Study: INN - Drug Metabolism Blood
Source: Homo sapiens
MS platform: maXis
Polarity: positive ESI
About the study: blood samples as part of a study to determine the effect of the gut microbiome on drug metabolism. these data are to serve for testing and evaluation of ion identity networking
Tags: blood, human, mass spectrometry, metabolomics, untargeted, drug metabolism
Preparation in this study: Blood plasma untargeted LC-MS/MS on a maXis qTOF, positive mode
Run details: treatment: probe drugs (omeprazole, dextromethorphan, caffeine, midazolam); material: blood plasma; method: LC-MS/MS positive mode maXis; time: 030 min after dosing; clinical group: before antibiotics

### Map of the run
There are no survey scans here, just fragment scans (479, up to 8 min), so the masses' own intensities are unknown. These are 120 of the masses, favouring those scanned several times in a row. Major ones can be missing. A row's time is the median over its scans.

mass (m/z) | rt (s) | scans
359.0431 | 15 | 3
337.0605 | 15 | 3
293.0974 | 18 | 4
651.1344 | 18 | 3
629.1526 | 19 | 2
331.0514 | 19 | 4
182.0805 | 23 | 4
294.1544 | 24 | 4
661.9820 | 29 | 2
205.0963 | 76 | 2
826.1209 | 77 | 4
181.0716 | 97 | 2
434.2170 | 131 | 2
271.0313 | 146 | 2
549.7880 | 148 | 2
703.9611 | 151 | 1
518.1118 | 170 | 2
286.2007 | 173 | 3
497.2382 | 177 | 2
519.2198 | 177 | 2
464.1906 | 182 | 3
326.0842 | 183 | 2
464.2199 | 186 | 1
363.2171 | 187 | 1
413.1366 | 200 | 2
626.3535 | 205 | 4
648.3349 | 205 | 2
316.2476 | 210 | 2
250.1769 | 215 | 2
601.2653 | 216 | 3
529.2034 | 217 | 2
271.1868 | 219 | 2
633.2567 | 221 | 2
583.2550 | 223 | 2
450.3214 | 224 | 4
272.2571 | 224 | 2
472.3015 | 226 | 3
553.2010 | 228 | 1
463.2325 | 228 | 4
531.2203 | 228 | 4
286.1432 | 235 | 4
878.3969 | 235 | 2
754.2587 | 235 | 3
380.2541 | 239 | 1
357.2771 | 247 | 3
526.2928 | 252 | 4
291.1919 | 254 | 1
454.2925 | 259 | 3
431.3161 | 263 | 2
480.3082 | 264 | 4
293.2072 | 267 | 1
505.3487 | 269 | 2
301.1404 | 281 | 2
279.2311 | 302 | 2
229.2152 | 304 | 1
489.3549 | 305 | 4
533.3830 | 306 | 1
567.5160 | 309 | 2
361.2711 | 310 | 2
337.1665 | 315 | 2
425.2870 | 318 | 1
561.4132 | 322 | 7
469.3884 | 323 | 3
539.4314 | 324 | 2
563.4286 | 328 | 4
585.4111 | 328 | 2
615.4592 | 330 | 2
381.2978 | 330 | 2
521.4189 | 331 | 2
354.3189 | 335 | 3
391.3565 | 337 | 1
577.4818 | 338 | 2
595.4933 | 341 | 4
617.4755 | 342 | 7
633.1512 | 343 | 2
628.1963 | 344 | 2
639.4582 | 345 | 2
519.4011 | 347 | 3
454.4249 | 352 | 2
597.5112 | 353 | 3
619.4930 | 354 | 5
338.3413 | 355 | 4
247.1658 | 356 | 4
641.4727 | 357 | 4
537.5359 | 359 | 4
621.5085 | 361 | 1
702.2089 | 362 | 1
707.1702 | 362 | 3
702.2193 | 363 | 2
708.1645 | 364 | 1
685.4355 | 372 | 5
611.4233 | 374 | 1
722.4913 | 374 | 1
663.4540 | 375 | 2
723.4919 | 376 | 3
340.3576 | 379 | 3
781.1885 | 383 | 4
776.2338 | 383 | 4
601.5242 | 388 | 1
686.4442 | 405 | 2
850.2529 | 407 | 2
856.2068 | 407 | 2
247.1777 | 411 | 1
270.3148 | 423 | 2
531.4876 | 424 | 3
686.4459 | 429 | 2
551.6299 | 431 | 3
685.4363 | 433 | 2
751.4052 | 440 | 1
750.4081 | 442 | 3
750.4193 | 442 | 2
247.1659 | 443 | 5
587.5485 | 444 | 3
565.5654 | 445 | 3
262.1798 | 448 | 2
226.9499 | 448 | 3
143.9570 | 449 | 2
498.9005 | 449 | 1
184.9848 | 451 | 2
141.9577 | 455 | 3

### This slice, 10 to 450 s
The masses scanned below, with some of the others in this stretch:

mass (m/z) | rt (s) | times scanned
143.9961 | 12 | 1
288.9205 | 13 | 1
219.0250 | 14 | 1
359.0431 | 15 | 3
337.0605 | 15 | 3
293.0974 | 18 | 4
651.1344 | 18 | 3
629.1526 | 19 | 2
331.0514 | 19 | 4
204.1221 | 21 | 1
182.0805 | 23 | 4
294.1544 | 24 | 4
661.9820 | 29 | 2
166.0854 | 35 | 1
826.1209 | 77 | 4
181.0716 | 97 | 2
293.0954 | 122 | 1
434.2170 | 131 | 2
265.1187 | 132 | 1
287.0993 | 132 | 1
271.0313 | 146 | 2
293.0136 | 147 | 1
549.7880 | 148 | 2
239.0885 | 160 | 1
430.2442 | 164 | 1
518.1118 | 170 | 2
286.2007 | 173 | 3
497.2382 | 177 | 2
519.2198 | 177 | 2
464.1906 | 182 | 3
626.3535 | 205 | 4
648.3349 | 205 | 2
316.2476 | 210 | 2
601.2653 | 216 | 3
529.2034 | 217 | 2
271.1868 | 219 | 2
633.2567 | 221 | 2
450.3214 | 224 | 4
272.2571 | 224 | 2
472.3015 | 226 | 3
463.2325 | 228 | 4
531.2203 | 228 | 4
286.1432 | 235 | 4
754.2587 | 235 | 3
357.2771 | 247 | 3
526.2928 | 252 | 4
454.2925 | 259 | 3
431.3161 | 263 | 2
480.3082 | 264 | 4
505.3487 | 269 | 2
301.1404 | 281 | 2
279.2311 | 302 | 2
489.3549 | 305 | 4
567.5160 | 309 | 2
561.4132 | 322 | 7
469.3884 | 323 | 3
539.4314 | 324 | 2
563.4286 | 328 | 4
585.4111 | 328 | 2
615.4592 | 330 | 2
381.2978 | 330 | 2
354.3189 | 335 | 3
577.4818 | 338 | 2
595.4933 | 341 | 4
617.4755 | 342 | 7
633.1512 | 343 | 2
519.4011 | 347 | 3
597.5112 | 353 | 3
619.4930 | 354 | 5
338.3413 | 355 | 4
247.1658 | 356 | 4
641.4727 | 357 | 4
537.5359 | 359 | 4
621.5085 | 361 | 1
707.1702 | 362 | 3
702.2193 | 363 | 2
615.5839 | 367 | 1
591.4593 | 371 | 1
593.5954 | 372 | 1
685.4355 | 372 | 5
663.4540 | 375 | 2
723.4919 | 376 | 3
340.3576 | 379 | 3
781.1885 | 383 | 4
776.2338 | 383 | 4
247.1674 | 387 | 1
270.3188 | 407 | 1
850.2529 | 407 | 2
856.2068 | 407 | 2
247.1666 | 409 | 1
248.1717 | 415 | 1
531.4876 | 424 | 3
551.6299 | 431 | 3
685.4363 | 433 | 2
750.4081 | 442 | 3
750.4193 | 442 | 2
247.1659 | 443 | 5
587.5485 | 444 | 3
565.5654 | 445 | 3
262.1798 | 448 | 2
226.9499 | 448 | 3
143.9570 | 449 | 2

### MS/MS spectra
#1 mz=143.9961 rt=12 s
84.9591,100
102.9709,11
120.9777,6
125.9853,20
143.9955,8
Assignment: Reads as inorganic or metal-containing ion. Estimated probability 0.80.

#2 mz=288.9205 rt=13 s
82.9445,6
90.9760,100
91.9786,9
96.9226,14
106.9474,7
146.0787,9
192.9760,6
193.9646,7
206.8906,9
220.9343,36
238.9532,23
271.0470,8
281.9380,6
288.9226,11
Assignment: Reads as inorganic or metal-containing ion. This scan alone may not settle the call. Estimated probability 0.72.

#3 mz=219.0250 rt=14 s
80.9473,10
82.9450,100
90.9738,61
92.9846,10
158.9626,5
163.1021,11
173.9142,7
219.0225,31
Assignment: Reads as inorganic or metal-containing ion. This scan alone may not settle the call. Estimated probability 0.74.

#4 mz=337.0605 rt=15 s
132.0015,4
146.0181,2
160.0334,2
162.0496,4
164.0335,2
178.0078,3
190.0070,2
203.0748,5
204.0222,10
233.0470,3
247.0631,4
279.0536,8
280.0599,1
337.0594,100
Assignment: Ranked ion formulas (unconfirmed): C13H13N4O5S+ 0.25.

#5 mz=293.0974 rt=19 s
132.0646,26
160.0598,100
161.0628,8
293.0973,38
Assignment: Neutral formula C10H16N2O8 ([M+H]+); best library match EDTA, SMILES O=C(O)CN(CCN(CC(=O)O)CC(=O)O)CC(=O)O. (Carboxylic acids and derivatives).
Peak formulas, by exact mass: 132.0646 C5H10NO3+ | 160.0598 C6H10NO4+ | 293.0973 precursor

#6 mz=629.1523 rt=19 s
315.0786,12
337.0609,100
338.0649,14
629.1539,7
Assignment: Ranked ion formulas (unconfirmed): C30H29O15+ 0.28.

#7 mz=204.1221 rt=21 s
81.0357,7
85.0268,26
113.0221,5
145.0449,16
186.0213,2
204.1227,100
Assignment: [M]+ of C9H18NO4; best candidate, uncertain: Acetylcarnitine, CC(=O)OC(CC(=O)O)C[N+](C)(C)C.

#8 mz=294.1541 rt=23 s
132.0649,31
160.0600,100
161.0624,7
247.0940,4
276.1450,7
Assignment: C12H24NO7+; most likely C12H23NO7 as [M+H]+. No structure assigned. Estimated probability 0.77. Likely class: Carboxylic acids and derivatives.
Peak formulas, by exact mass: 132.0649 C5H10NO3+ | 160.0600 C6H10NO4+ | 276.1450 C12H22NO6+ (H2O lost)

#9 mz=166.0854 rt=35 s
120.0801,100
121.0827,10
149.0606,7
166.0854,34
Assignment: Composition C9H12NO2+; not identified further. Estimated probability 0.92.
Peak formulas, by exact mass: 120.0801 C8H10N+ (CH2O2 lost) | 149.0606 C9H9O2+ (NH3 lost) | 166.0854 precursor

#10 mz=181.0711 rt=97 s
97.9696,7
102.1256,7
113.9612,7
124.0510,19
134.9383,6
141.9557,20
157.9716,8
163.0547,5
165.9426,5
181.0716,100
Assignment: Composition C7H9N4O2+; not identified further. This scan alone may not settle the call.

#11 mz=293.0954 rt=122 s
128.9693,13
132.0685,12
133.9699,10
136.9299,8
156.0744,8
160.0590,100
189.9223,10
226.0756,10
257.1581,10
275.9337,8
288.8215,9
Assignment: [M+H]+ of C10H16N2O8; best candidate, uncertain: EDTA, O=C(O)CN(CCN(CC(=O)O)CC(=O)O)CC(=O)O. Estimated probability 0.64.
Structure candidates for C10H16N2O8 [M+H]+, most likely first: EDTA, O=C(O)CN(CCN(CC(=O)O)CC(=O)O)CC(=O)O: 0.64 | something else: 0.36
Peak formulas, by exact mass: 160.0590 C6H10NO4+

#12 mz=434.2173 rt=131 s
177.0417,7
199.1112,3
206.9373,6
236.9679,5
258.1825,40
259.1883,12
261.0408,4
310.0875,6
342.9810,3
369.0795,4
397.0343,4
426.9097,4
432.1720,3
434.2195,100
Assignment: [M+H]+ of C23H31NO7; a weak lead is dextrorphan O-glucuronide, CN1CCC23CCCCC2C1Cc1ccc(OC2OC(C(=O)O)C(O)C(O)C2O)cc13 or something close to it. Estimated probability 0.59.
Peak formulas, by exact mass: 199.1112 C14H15O+ | 261.0408 C13H9O6+ | 434.2195 precursor

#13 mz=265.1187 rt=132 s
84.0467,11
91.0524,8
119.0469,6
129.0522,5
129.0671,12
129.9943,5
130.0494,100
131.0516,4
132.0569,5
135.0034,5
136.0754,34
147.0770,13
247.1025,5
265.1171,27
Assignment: C13H16N2O4, seen as [M+H]+. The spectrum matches Phenylacetylglutamine, C(=O)(Cc1ccccc1)NC(CCC(N)=O)C(=O)O (MSI level 2). Compound class: Organic acids and derivatives > Carboxylic acids and derivatives.
Peak formulas, by exact mass: 91.0524 C7H7+ benzyl/tropylium | 129.0671 C5H9N2O2+ | 130.0494 C5H8NO3+ | 136.0754 C8H10NO+ | 147.0770 C5H11N2O3+ | 265.1171 precursor

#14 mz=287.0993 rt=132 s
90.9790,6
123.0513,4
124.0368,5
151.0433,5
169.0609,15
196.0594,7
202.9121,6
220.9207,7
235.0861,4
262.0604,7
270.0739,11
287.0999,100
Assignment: Comes out with scan 13, and together they fit one molecule, C13H16N2O4, as [M+H]+ there and [M+Na]+ here. Likely Phenylacetylglutamine, NC(=O)CCC(NC(=O)Cc1ccccc1)C(=O)O (C13H16N2O4, [M+Na]+). Estimated probability 0.87. Likely class: Carboxylic acids and derivatives.
Structure candidates for C13H16N2O4 [M+Na]+, most likely first: Phenylacetylglutamine, NC(=O)CCC(NC(=O)Cc1ccccc1)C(=O)O: 0.87 | something else: 0.13
Peak formulas, by exact mass: 90.9790 C3NaO2+ | 123.0513 C4H8N2NaO+ | 124.0368 C4H7NNaO2+ | 270.0739 C13H13NNaO4+ (NH3 lost) | 287.0999 precursor

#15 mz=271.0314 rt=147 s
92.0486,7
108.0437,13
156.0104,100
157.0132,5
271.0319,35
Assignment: Neutral formula C9H10N4O2S2 ([M+H]+); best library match sulfamethizole, SMILES Cc1nnc(NS(=O)(=O)c2ccc(N)cc2)s1. Compound class: Benzenoids > Benzene and substituted derivatives.
Peak formulas, by exact mass: 92.0486 C6H6N+ | 108.0437 C6H6NO+ | 156.0104 C6H6NO2S+ | 271.0319 precursor

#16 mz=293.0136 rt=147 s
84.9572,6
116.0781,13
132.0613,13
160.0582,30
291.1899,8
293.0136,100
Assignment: Comes out with scan 15, and the two masses fit one molecule, C9H10N4O2S2, as [M+H]+ there and [M+Na]+ here. The ion is then C9H10N4NaO2S2+.

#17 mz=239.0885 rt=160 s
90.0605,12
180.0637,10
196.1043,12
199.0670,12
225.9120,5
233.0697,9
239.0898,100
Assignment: Tentative composition C12H15O5+. This scan alone may not settle the call.

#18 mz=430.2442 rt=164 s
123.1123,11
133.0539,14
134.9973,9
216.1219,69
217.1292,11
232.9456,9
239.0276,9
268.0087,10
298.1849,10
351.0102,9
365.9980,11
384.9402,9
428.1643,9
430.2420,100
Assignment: Composition C21H36NO8+; not identified further. This scan alone may not settle the call.

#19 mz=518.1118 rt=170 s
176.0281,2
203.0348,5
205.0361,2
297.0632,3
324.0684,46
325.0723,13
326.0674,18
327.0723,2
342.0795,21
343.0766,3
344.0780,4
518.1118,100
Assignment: [M+H]+ of C24H21ClFN3O7; a weak lead is 1-hydroxymidazolam beta-glucuronide, O=C(O)C1OC(OCc2ncc3n2-c2ccc(Cl)cc2C(c2ccccc2F)=NC3)C(O)C(O)C1O or something close to it. Estimated probability 0.65. Likely class: Benzodiazepines.

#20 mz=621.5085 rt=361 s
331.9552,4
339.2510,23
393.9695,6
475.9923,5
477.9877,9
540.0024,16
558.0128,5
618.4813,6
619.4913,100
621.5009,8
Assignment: Ranked ion formulas (unconfirmed): C38H69O6+ 0.10.

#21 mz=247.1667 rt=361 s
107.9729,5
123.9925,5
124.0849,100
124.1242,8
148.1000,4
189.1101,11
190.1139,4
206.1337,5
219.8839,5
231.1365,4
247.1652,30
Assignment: Tentative composition C12H19N6+. This scan alone may not settle the call. Much of the strong signal is not assigned to this ion.

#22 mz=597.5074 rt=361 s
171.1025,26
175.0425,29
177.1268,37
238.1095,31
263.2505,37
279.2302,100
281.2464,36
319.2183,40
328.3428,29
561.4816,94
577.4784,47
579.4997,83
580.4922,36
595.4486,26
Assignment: Tentative composition C36H69O6+. This scan alone may not settle the call.

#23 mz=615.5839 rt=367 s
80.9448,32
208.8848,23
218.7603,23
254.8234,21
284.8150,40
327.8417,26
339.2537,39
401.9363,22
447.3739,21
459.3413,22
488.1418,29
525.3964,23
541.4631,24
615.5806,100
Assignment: Tentative composition C38H76N2NaO2+. Another ion of the same compound would help confirm this. Much of the strong signal is not assigned to this ion.

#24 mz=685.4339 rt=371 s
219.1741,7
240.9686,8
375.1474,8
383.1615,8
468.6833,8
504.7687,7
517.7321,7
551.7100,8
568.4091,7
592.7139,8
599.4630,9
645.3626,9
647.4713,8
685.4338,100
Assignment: Composition C42H63NaO4P+; not identified further. Another ion of the same compound would help confirm this.

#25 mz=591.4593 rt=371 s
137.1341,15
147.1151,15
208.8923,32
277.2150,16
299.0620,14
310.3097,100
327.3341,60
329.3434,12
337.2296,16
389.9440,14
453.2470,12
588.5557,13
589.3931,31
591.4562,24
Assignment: Tentative composition C36H63O6+. This scan alone may not settle the call. Much of the strong signal is not assigned to this ion.

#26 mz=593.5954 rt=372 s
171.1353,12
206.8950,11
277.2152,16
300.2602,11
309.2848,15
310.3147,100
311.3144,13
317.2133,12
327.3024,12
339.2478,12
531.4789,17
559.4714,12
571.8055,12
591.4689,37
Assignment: Tentative composition C38H77N2O2+. Much of the strong signal is not assigned to this ion.

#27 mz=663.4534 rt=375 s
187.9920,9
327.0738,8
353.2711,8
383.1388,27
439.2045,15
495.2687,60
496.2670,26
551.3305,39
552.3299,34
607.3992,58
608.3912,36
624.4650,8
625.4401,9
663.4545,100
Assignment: Tentative: Tris(2,4-di-tert-butylphenyl)phosphate (C42H63O4P, [M+H]+), c1(OP(=O)(Oc2ccc(C(C)(C)C)cc2C(C)(C)C)Oc2ccc(C(C)(C)C)cc2C(C)(C)C)ccc(C(C)(C)C)cc1C(C)(C)C, or a close isomer. (Organic phosphoric acids and derivatives).
Peak formulas, by exact mass: 383.1388 C22H24O4P+ | 439.2045 C26H32O4P+ | 495.2687 C30H40O4P+ | 551.3305 C34H48O4P+ | 663.4545 precursor

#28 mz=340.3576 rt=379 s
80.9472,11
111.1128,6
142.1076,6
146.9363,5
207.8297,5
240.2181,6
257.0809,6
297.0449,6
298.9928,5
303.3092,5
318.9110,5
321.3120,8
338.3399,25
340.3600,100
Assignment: Tentative composition C22H46NO+. This scan alone may not settle the call.

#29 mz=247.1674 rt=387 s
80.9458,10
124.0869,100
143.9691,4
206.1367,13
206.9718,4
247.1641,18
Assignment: Tentative composition C12H19N6+. This scan alone may not settle the call. Estimated probability 0.90.
Peak formulas, by exact mass: 124.0869 C6H10N3+ | 247.1641 precursor

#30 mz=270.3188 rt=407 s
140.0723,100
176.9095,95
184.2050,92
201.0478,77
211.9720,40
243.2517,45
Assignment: Tentative composition C18H40N+. This scan alone may not settle the call.

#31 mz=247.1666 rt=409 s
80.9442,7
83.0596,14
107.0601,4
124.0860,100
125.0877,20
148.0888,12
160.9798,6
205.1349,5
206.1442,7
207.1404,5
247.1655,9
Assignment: Tentative composition C12H19N6+. Estimated probability 0.74.
Peak formulas, by exact mass: 83.0596 C4H7N2+ | 107.0601 C6H7N2+ | 124.0860 C6H10N3+ | 148.0888 C8H10N3+ (C4H9N3 lost) | 247.1655 precursor

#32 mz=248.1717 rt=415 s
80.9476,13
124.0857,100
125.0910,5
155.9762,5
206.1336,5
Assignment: Tentative composition C12H19N6+. What was isolated is the M+1 isotope of that ion. Estimated probability 0.85.

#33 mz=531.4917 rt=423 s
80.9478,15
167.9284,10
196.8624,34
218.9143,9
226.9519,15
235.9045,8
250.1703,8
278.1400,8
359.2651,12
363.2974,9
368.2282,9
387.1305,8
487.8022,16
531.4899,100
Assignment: Tentative composition C32H64N2NaO2+. Another ion of the same compound would help confirm this. Much of the strong signal is not assigned to this ion.

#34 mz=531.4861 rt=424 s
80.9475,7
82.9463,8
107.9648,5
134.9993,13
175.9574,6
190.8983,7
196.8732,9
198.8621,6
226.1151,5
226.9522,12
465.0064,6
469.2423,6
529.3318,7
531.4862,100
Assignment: Composition C32H64N2NaO2+; not identified further. Another ion of the same compound would help confirm this.

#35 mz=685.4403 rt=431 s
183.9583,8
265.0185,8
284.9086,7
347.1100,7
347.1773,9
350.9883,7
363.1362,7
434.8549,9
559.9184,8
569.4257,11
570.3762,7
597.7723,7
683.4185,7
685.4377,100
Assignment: Reads as siloxane background ion. This scan alone may not settle the call. Estimated probability 0.86.

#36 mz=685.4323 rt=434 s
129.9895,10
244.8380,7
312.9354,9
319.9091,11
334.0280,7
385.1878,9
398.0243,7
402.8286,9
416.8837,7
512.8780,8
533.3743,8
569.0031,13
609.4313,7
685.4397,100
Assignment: Reads as siloxane background ion. This scan alone may not settle the call. Estimated probability 0.92.

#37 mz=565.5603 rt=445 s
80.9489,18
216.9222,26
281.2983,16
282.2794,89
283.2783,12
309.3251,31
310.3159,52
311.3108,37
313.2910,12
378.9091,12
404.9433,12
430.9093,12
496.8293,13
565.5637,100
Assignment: Composition C36H73N2O2+; not identified further. This scan alone may not settle the call.

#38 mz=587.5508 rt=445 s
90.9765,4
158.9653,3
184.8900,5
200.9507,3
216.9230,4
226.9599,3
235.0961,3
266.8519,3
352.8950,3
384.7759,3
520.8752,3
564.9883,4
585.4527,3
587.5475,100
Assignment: Composition C36H72N2NaO2+; not identified further. Another ion of the same compound would help confirm this.

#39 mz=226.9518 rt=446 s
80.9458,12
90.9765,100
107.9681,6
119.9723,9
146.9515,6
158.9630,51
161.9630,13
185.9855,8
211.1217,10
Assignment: Reads as salt cluster ion. This scan alone may not settle the call. Estimated probability 0.95.

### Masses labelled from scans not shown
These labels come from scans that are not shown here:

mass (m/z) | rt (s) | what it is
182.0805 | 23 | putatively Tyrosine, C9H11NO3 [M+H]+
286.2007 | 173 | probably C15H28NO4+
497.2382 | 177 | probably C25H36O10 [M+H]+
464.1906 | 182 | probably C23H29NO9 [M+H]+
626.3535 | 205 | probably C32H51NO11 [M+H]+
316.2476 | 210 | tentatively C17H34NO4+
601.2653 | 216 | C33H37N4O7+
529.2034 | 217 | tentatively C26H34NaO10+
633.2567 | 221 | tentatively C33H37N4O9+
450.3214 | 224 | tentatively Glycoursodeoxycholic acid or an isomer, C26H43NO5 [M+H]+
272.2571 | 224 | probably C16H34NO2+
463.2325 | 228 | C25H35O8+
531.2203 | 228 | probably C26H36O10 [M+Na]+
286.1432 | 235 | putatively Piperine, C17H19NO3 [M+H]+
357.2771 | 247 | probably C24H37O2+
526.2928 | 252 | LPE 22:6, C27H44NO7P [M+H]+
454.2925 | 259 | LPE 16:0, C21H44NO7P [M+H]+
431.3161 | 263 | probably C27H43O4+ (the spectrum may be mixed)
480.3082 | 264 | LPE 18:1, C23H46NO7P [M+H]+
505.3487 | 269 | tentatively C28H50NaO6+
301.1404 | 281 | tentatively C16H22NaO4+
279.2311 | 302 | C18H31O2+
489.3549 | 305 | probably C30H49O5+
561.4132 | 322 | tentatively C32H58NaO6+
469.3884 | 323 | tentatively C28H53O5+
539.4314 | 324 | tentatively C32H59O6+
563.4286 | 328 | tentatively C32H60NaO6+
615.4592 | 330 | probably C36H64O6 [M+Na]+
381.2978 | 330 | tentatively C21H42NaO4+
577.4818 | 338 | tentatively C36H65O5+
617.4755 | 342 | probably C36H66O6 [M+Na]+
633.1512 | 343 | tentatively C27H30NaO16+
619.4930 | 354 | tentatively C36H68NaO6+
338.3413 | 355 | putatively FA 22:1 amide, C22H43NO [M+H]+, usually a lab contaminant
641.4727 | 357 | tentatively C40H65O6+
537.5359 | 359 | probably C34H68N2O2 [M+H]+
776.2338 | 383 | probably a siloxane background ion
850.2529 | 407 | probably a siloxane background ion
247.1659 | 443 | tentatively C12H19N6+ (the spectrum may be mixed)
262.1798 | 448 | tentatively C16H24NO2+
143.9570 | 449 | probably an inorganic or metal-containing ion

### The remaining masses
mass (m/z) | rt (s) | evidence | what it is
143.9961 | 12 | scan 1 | probably an inorganic or metal-containing ion
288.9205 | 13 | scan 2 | probably an inorganic or metal-containing ion
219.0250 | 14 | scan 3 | probably an inorganic or metal-containing ion
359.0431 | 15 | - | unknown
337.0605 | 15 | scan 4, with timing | probably [M+2Na-H]+ of the molecule that gives 293.0974 (putatively EDTA), usually a lab contaminant
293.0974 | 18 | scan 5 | putatively EDTA, C10H16N2O8 [M+H]+, usually a lab contaminant
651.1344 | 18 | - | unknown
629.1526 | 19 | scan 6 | unknown
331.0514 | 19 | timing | probably [M+K]+ of the molecule that gives 293.0974 (putatively EDTA), usually a lab contaminant
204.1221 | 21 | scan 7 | tentatively Acetylcarnitine, C9H18NO4 [M]+
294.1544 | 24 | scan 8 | probably C12H23NO7 [M+H]+
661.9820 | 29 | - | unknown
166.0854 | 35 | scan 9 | C9H12NO2+
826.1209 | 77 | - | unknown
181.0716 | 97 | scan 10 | probably C7H9N4O2+
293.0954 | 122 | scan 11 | tentatively EDTA, C10H16N2O8 [M+H]+, usually a lab contaminant
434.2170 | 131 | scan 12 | tentatively dextrorphan O-glucuronide or an isomer, C23H31NO7 [M+H]+
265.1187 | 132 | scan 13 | putatively Phenylacetylglutamine, C13H16N2O4 [M+H]+
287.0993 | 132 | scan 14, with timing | probably [M+Na]+ of the molecule that gives 265.1187 (putatively Phenylacetylglutamine)
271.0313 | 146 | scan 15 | putatively sulfamethizole, C9H10N4O2S2 [M+H]+, often an added standard
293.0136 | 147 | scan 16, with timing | probably [M+Na]+ of the molecule that gives 271.0313 (putatively sulfamethizole), often an added standard
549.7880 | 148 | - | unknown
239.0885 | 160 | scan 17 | tentatively C12H15O5+
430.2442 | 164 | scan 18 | probably C21H36NO8+
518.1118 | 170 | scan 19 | tentatively 1-hydroxymidazolam beta-glucuronide or an isomer, C24H21ClFN3O7 [M+H]+
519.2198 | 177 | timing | probably [M+Na]+ of the molecule that gives 497.2382 (C25H36O10)
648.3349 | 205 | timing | probably [M+Na]+ of the molecule that gives 626.3535 (C32H51NO11)
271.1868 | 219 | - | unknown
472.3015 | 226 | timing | probably [M+Na]+ of the molecule that gives 450.3214 (tentatively Glycoursodeoxycholic acid or an isomer)
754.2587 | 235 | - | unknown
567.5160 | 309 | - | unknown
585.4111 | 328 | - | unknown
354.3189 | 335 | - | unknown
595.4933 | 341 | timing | probably [M+H]+ of the molecule that gives 617.4755 (C36H66O6)
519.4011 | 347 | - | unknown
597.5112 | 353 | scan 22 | tentatively C36H69O6+
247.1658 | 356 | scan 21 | tentatively C12H19N6+ (the spectrum may be mixed)
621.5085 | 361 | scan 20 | unknown
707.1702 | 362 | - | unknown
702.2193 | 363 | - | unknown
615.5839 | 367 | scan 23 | tentatively C38H76N2NaO2+ (the spectrum may be mixed)
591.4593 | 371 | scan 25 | tentatively C36H63O6+ (the spectrum may be mixed)
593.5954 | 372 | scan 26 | tentatively C38H77N2O2+ (the spectrum may be mixed)
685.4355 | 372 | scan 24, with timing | probably [M+Na]+ of the molecule that gives 663.4540 (tentatively Tris(2,4-di-tert-butylphenyl)phosphate or an isomer), usually a lab contaminant
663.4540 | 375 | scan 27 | tentatively Tris(2,4-di-tert-butylphenyl)phosphate or an isomer, C42H63O4P [M+H]+, usually a lab contaminant
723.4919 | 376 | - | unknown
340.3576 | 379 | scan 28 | tentatively C22H46NO+
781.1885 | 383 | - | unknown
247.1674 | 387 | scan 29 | tentatively C12H19N6+
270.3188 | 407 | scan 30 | tentatively C18H40N+
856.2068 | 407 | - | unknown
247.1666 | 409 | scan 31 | tentatively C12H19N6+
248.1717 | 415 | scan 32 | perhaps an isotope peak of C12H19N6+
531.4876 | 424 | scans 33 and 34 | tentatively C32H64N2NaO2+ (the spectrum may be mixed)
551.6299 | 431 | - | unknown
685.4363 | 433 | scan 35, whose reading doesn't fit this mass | unknown
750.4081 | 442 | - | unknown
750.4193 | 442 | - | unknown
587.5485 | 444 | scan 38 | probably C36H72N2NaO2+
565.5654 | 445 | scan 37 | probably C36H73N2O2+
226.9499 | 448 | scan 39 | probably a salt cluster ion

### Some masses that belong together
- At 18 s, 3 masses probably come from one molecule, putatively EDTA (C10H16N2O8), usually a lab contaminant: 293.0974 [M+H]+, 331.0514 [M+K]+ and 337.0605 [M+2Na-H]+.
- At 132 s, 2 masses probably come from one molecule, putatively Phenylacetylglutamine (C13H16N2O4): 265.1187 [M+H]+ and 287.0993 [M+Na]+.
- At 146 s, 2 masses probably come from one molecule, putatively sulfamethizole (C9H10N4O2S2), often an added standard: 271.0313 [M+H]+ and 293.0136 [M+Na]+.
- At 177 s, 2 masses probably come from one molecule, C25H36O10: 497.2382 [M+H]+ and 519.2198 [M+Na]+.
- At 205 s, 2 masses probably come from one molecule, C32H51NO11: 626.3535 [M+H]+ and 648.3349 [M+Na]+.
- At 224 s, 2 masses probably come from one molecule, tentatively Glycoursodeoxycholic acid or an isomer (C26H43NO5): 450.3214 [M+H]+ and 472.3015 [M+Na]+.
- At 342 s, 2 masses probably come from one molecule, C36H66O6: 617.4755 [M+Na]+ and 595.4933 [M+H]+.
- At 375 s, 2 masses probably come from one molecule, tentatively Tris(2,4-di-tert-butylphenyl)phosphate or an isomer (C42H63O4P), usually a lab contaminant: 663.4540 [M+H]+ and 685.4355 [M+Na]+.